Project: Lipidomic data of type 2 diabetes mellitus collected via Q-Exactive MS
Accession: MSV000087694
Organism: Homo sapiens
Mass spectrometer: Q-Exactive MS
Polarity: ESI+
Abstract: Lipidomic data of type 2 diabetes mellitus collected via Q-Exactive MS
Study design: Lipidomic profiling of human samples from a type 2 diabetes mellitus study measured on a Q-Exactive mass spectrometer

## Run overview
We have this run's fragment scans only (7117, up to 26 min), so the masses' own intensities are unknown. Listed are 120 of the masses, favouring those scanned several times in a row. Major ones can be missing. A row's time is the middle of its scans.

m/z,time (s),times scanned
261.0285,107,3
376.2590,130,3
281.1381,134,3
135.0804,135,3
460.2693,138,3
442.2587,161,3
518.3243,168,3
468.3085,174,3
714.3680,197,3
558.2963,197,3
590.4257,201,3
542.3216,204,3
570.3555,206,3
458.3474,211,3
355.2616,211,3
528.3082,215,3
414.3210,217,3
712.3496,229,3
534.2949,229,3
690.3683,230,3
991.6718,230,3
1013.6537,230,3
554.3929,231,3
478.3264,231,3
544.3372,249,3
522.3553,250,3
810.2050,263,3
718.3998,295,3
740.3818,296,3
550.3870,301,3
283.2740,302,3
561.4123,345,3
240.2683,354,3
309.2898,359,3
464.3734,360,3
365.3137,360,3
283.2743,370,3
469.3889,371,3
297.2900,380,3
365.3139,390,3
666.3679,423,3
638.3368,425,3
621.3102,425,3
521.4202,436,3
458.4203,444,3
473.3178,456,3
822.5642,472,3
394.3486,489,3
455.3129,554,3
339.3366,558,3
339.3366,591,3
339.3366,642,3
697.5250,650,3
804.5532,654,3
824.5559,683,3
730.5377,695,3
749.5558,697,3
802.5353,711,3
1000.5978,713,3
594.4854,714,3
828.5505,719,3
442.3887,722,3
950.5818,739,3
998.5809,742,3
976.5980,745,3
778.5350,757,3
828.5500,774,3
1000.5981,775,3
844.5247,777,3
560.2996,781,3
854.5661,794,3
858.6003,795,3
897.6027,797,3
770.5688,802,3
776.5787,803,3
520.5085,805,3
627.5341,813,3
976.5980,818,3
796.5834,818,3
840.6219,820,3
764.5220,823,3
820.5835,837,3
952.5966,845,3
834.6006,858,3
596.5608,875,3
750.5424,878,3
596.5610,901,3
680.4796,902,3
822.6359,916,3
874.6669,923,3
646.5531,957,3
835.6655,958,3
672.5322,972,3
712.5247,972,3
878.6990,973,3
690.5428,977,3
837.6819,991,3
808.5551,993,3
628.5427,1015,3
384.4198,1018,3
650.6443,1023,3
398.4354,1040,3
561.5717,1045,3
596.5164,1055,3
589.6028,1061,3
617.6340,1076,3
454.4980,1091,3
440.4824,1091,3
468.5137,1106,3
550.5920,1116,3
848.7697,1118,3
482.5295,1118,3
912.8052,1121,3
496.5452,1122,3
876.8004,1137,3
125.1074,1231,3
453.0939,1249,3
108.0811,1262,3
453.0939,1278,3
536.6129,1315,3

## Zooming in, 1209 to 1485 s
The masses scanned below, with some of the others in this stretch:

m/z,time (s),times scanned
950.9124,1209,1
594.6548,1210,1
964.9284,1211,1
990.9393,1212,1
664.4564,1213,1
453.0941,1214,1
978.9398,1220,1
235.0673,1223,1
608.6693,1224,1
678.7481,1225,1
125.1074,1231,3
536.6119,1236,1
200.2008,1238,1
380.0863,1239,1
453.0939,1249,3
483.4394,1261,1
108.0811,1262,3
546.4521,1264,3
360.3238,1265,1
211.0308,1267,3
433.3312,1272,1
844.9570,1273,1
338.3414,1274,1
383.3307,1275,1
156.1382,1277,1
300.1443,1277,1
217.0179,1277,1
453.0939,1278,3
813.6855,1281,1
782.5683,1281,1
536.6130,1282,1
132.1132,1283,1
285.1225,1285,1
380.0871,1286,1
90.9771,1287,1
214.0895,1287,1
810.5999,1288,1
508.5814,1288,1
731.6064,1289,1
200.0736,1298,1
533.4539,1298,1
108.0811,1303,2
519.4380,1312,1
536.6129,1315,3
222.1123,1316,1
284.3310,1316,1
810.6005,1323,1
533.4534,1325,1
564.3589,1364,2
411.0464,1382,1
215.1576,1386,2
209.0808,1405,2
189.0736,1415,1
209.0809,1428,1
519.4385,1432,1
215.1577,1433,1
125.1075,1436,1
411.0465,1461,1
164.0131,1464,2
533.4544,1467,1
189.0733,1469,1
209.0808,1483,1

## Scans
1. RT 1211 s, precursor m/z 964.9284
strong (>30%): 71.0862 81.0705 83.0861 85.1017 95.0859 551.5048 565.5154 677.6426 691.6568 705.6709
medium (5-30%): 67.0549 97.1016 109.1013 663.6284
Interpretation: [M+NH4]+ of TG 58:0, C61H118O6 (rule-based lipid annotation). Only the total of carbons and double bonds is known.
Peak formulas, by exact mass: 663.6284: C43H83O4+; 551.5048: C35H67O4+; 109.1013: C8H13+; 97.1016: C7H13+; 95.0859: C7H11+; 85.1017: C6H13+; 83.0861: C6H11+; 81.0705: C6H9+; 71.0862: C5H11+; 67.0549: C5H7+

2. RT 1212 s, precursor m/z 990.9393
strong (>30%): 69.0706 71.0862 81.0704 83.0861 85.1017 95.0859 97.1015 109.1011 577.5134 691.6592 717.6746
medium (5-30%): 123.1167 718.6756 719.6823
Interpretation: Composition C63H124NO6+; not identified further. Confidence 0.98. Likely class: Glycerolipids.
Peak formulas, by exact mass: 123.1167: C9H15+; 109.1011: C8H13+; 97.1015: C7H13+; 95.0859: C7H11+; 85.1017: C6H13+; 83.0861: C6H11+; 81.0704: C6H9+; 71.0862: C5H11+; 69.0706: C5H9+

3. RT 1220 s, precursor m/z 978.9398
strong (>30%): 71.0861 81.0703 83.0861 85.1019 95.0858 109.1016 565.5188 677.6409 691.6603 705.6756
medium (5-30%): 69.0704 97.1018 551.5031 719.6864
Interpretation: Composition C62H124NO6+; not identified further. Confidence 0.98. Likely class: Glycerolipids.
Peak formulas, by exact mass: 705.6756: C46H89O4+; 691.6603: C45H87O4+; 565.5188: C36H69O4+; 551.5031: C35H67O4+; 109.1016: C8H13+; 97.1018: C7H13+; 95.0858: C7H11+; 85.1019: C6H13+; 83.0861: C6H11+; 81.0703: C6H9+; 71.0861: C5H11+; 69.0704: C5H9+

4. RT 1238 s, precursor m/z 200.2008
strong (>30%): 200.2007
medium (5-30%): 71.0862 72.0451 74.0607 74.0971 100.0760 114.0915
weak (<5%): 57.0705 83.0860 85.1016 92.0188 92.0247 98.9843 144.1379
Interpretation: C12H26NO+; most likely C12H25NO as [M+H]+. No structure assigned. Confidence 0.99.
Peak formulas, by exact mass: 200.2007: C12H26NO+ precursor; 144.1379: C8H18NO+; 114.0915: C6H12NO+; 100.0760: C5H10NO+; 85.1016: C6H13+; 83.0860: C6H11+; 74.0971: C4H12N+; 74.0607: C3H8NO+; 72.0451: C3H6NO+; 71.0862: C5H11+; 57.0705: C4H9+

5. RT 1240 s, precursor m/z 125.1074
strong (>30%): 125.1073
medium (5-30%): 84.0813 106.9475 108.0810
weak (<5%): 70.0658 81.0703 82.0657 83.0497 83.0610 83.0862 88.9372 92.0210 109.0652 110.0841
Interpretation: Composition C7H13N2+; not identified further. Confidence 0.97.
Peak formulas, by exact mass: 125.1073: C7H13N2+ precursor; 108.0810: C7H10N+; 84.0813: C5H10N+; 83.0862: C6H11+; 83.0610: C4H7N2+; 82.0657: C5H8N+; 81.0703: C6H9+; 70.0658: C4H8N+

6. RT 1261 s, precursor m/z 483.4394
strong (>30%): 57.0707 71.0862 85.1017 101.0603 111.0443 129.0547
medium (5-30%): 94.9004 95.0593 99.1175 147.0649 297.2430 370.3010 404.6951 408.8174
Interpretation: C30H59O4+; most likely C30H58O4 as [M+H]+. No structure assigned. Confidence 0.98. Likely class: Fatty Acyls.
Structure candidates for C30H58O4 [M+H]+, most likely first: bis(10-methylundecyl) hexanedioate, CC(C)CCCCCCCCCOC(=O)CCCCC(=O)OCCCCCCCCCC(C)C (0.24); didodecyl hexanedioate, CCCCCCCCCCCCOC(=O)CCCCC(=O)OCCCCCCCCCCCC (0.09); bis(2-ethyldecyl) hexanedioate, CCCCCCCCC(CC)COC(=O)CCCCC(=O)OCC(CC)CCCCCCCC (0.05); bis(2-butyloctyl) hexanedioate, CCCCCCC(CCCC)COC(=O)CCCCC(=O)OCC(CCCC)CCCCCC (0.04); not listed (0.58)
Peak formulas, by exact mass: 297.2430: C18H33O3+; 147.0649: C6H11O4+; 129.0547: C6H9O3+; 111.0443: C6H7O2+; 101.0603: C5H9O2+; 99.1175: C7H15+; 85.1017: C6H13+; 71.0862: C5H11+; 57.0707: C4H9+

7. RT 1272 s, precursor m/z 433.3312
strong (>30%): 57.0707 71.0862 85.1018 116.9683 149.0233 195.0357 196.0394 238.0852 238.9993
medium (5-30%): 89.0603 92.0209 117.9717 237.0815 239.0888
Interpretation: [M+H]+ of C27H44O4; a weak lead is 1-O-decyl 2-O-(7-methyloctyl) benzene-1,2-dicarboxylate, CCCCCCCCCCOC(=O)c1ccccc1C(=O)OCCCCCCC(C)C or something close to it. Some main peaks are unassigned, so the spectrum may be mixed.

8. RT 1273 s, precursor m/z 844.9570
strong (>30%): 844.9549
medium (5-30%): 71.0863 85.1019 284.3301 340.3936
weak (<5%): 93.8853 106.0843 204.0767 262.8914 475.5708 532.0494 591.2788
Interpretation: Fragments with one fitting formula: 85.1019 C6H13+, 71.0863 C5H11+. No confident formula. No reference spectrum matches.

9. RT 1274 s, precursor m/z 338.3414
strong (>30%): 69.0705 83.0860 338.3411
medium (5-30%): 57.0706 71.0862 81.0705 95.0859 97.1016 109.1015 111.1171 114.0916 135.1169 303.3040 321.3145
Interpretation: C22H44NO+; most likely C22H43NO as [M+H]+. No structure assigned. Confidence 0.94. Likely class: Fatty Acyls.
Peak formulas, by exact mass: 338.3411: C22H44NO+ precursor; 135.1169: C10H15+; 114.0916: C6H12NO+; 111.1171: C8H15+; 109.1015: C8H13+; 97.1016: C7H13+; 95.0859: C7H11+; 83.0860: C6H11+; 81.0705: C6H9+; 71.0862: C5H11+; 69.0705: C5H9+; 57.0706: C4H9+

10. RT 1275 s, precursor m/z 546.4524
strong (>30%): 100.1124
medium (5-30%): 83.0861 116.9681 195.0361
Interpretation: Ranked ion formulas (unconfirmed): C34H60NO4+, score 0.55. If C34H60NO4+: fragments: 100.1124 C6H14N+, 83.0861 C6H11+. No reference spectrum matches.

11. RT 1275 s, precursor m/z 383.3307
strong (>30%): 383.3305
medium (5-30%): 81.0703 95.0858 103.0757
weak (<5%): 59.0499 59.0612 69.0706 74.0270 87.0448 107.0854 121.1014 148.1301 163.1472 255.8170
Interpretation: Composition C27H43O+; not identified further. Confidence 0.93.
Structure candidates for C27H42O [M+H]+, most likely first: 3,5-cholestadien-7-one, CC(C)CCCC(C)C1CCC2C3C(=O)C=C4C=CCCC4(C)C3CCC12C (0.36); CC(C)CCCC(C)C1CCC2C3=CC=C4CC(=O)CCC4(C)C3CCC21C (0.09); CC(C)CCCC(C)C1CCC2C3=CC(=O)C45CC4CCC5(C)C3CCC21C (0.08); CC(C)CCCC(C)C1CCC2C3=CC(=O)C4CC=CCC4(C)C3CCC21C (0.03); CC(C)CCCC(C)C1CCC2C3C(C=O)=C4C=CCCC4(C)C3CCC12C (0.03); not listed (0.41)
Peak formulas, by exact mass: 383.3305: C27H43O+ precursor; 121.1014: C9H13+; 107.0854: C8H11+; 95.0858: C7H11+; 81.0703: C6H9+; 69.0706: C5H9+; 59.0499: C3H7O+

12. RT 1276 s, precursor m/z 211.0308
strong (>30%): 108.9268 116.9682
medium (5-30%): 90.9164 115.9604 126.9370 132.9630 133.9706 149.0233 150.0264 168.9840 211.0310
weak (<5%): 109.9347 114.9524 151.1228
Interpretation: Reads as inorganic or metal-containing ion. Confidence 0.80.

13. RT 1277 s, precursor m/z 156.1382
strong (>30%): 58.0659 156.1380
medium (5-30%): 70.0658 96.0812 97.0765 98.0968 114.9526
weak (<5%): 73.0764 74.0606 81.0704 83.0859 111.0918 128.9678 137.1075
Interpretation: [M+H]+ of C9H17NO; best candidate, uncertain: Triacetonamine, CC1(C)CC(=O)CC(C)(C)N1. Confidence 0.65.
Structure candidates for C9H17NO [M+H]+, most likely first: Triacetonamine, CC1(C)CC(=O)CC(C)(C)N1 (0.65); not listed (0.35)
Peak formulas, by exact mass: 156.1380: C9H18NO+ precursor; 98.0968: C6H12N+; 96.0812: C6H10N+; 81.0704: C6H9+; 74.0606: C3H8NO+; 70.0658: C4H8N+; 58.0659: C3H8N+

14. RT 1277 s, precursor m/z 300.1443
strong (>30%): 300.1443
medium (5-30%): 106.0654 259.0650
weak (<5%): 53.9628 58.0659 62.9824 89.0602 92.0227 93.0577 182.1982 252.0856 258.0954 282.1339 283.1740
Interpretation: Losses from the precursor: H2O to 282.1339. Fragments with one fitting formula: 106.0654 C7H8N+, 89.0602 C4H9O2+. No confident formula. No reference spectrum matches.

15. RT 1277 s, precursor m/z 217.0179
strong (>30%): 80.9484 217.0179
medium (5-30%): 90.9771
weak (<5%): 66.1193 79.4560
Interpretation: Reads as inorganic or metal-containing ion. Confidence 0.80.

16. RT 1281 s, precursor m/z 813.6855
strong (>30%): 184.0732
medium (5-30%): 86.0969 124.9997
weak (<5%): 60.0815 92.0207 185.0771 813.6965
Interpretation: [M+H]+ of SM 42:2;O2, C47H93N2O6P (rule-based lipid annotation). Sum composition; the individual chains are not resolved.
Peak formulas, by exact mass: 184.0732: C5H15NO4P+; 124.9997: C2H6O4P+; 86.0969: C5H12N+

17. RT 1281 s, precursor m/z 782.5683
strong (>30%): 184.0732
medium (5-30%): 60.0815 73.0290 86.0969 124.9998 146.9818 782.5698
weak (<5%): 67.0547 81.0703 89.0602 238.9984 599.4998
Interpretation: Composition C42H82NNaO8P+; not identified further. Confidence 0.95. Likely class: Glycerophospholipids.
Peak formulas, by exact mass: 782.5698: C42H82NNaO8P+ precursor; 146.9818: C2H5NaO4P+; 86.0969: C5H12N+; 73.0290: C3H5O2+; 60.0815: C3H10N+

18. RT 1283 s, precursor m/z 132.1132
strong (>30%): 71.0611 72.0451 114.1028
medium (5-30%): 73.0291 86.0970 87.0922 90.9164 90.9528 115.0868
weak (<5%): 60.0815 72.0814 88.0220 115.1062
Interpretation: Composition C5H14N3O+; not identified further. Confidence 1.00.
Peak formulas, by exact mass: 115.0868: C5H11N2O+; 114.1028: C5H12N3+; 87.0922: C4H11N2+; 72.0814: C4H10N+; 72.0451: C3H6NO+; 71.0611: C3H7N2+; 60.0815: C3H10N+

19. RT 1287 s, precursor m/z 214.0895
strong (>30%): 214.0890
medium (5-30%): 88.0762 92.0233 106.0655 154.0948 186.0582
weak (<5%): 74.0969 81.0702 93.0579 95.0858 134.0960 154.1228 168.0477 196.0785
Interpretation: Composition C10H16NO2S+; not identified further. Confidence 0.99.
Peak formulas, by exact mass: 214.0890: C10H16NO2S+ precursor; 186.0582: C8H12NO2S+; 168.0477: C8H10NOS+; 154.1228: C9H16NO+; 134.0960: C9H12N+; 106.0655: C7H8N+; 95.0858: C7H11+; 88.0762: C4H10NO+; 81.0702: C6H9+; 74.0969: C4H12N+

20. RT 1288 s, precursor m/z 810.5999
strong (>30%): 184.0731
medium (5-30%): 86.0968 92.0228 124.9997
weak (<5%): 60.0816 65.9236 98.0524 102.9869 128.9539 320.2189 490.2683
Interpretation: Level 3: PC 38:4 | C46H84NO8P | [M+H]+. Only the total of carbons and double bonds is known.
Peak formulas, by exact mass: 184.0731: C5H15NO4P+; 124.9997: C2H6O4P+; 86.0968: C5H12N+

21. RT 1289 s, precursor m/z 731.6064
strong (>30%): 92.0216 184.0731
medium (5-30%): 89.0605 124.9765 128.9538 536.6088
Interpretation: Lipid: SM 36:1;O2 (C41H83N2O6P, [M+H]+). Only the total of carbons and double bonds is known.
Peak formulas, by exact mass: 184.0731: C5H15NO4P+

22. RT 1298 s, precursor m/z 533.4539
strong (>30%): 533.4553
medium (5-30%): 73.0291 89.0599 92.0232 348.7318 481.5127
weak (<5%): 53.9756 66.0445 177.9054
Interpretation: C32H62NaO4+; most likely C32H62O4 as [M+Na]+. No structure assigned. Confidence 0.92. Likely class: Fatty Acyls. Another ion of the same compound would help confirm this.
Peak formulas, by exact mass: 533.4553: C32H62NaO4+ precursor; 73.0291: C3H5O2+

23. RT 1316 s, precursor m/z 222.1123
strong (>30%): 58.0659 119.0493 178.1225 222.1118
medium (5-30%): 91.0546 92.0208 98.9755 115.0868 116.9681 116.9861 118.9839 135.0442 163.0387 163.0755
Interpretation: C12H16NO3+; most likely C12H15NO3 as [M+H]+. No structure assigned. Confidence 0.91.
Peak formulas, by exact mass: 222.1118: C12H16NO3+ precursor; 178.1225: C11H16NO+; 163.0755: C10H11O2+; 163.0387: C9H7O3+; 135.0442: C8H7O2+; 119.0493: C8H7O+; 91.0546: C7H7+; 58.0659: C3H8N+

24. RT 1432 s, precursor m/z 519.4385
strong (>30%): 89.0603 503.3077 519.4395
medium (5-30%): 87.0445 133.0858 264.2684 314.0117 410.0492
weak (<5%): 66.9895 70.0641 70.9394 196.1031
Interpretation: C31H60NaO4+; most likely C31H60O4 as [M+Na]+. No structure assigned. Confidence 0.91. Likely class: Fatty Acyls. Another ion of the same compound would help confirm this.
Peak formulas, by exact mass: 519.4395: C31H60NaO4+ precursor; 87.0445: C4H7O2+

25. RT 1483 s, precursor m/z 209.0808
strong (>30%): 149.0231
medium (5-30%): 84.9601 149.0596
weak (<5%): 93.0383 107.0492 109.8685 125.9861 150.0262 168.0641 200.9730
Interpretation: C11H13O4+; most likely C11H12O4 as [M+H]+. No structure assigned. Confidence 0.99.
Structure candidates for C11H12O4 [M+H]+, most likely first: 2-propoxycarbonylbenzoic acid, CCCOC(=O)c1ccccc1C(=O)O (0.14); not listed (0.86)
Peak formulas, by exact mass: 149.0596: C9H9O2+; 149.0231: C8H5O3+

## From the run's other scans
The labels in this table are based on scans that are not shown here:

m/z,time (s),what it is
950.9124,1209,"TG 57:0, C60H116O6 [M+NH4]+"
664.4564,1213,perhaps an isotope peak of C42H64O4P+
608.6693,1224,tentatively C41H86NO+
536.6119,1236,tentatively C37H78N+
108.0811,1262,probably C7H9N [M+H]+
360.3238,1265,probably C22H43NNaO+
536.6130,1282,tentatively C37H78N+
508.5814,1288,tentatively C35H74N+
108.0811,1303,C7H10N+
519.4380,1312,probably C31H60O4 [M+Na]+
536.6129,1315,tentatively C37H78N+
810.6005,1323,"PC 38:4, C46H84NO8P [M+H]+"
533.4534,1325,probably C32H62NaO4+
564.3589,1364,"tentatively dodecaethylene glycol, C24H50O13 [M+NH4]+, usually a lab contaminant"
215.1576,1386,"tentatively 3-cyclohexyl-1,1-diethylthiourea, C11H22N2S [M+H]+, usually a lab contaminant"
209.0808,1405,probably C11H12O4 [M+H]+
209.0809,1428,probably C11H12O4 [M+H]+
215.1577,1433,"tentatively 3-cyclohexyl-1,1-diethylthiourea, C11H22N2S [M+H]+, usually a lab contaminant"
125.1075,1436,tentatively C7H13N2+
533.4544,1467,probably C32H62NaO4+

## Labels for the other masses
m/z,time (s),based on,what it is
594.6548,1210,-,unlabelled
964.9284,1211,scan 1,"TG 58:0, C61H118O6 [M+NH4]+"
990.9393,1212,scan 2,C63H124NO6+
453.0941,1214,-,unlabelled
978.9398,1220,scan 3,C62H124NO6+
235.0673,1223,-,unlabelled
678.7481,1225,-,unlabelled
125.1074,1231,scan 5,C7H13N2+
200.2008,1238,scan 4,probably C12H25NO [M+H]+
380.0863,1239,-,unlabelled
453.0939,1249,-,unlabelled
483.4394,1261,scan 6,probably C30H58O4 [M+H]+
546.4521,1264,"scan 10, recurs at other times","unlabelled (perhaps background, or a peak's tail)"
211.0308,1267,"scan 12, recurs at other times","probably an inorganic or metal-containing ion (perhaps background, or a peak's tail)"
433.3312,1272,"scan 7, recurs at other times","tentatively 1-O-decyl 2-O-(7-methyloctyl) benzene-1,2-dicarboxylate or an isomer, C27H44O4 [M+H]+ (the spectrum may be mixed), usually a lab contaminant (perhaps background, or a peak's tail)"
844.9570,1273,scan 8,unlabelled
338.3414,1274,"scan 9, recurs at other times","probably C22H43NO [M+H]+ (perhaps background, or a peak's tail)"
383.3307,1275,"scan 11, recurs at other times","C27H43O+ (perhaps background, or a peak's tail)"
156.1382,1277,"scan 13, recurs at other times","tentatively Triacetonamine, C9H17NO [M+H]+, usually a lab contaminant (perhaps background, or a peak's tail)"
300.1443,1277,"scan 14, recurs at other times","unlabelled (perhaps background, or a peak's tail)"
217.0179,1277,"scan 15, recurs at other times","probably an inorganic or metal-containing ion (perhaps background, or a peak's tail)"
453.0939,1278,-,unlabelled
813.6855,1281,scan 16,"SM 42:2;O2, C47H93N2O6P [M+H]+"
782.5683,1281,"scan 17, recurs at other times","C42H82NNaO8P+ (perhaps background, or a peak's tail)"
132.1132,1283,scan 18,C5H14N3O+
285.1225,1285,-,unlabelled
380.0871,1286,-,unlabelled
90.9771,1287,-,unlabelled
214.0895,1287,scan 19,C10H16NO2S+
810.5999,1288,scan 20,"PC 38:4, C46H84NO8P [M+H]+"
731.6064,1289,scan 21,"SM 36:1;O2, C41H83N2O6P [M+H]+"
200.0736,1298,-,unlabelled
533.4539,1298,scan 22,probably C32H62O4 [M+Na]+
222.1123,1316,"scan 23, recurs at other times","probably C12H15NO3 [M+H]+ (perhaps background, or a peak's tail)"
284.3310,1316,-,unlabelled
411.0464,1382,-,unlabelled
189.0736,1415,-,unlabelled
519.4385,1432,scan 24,probably C31H60O4 [M+Na]+
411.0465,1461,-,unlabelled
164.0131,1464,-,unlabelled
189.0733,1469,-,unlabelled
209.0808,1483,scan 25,probably C11H12O4 [M+H]+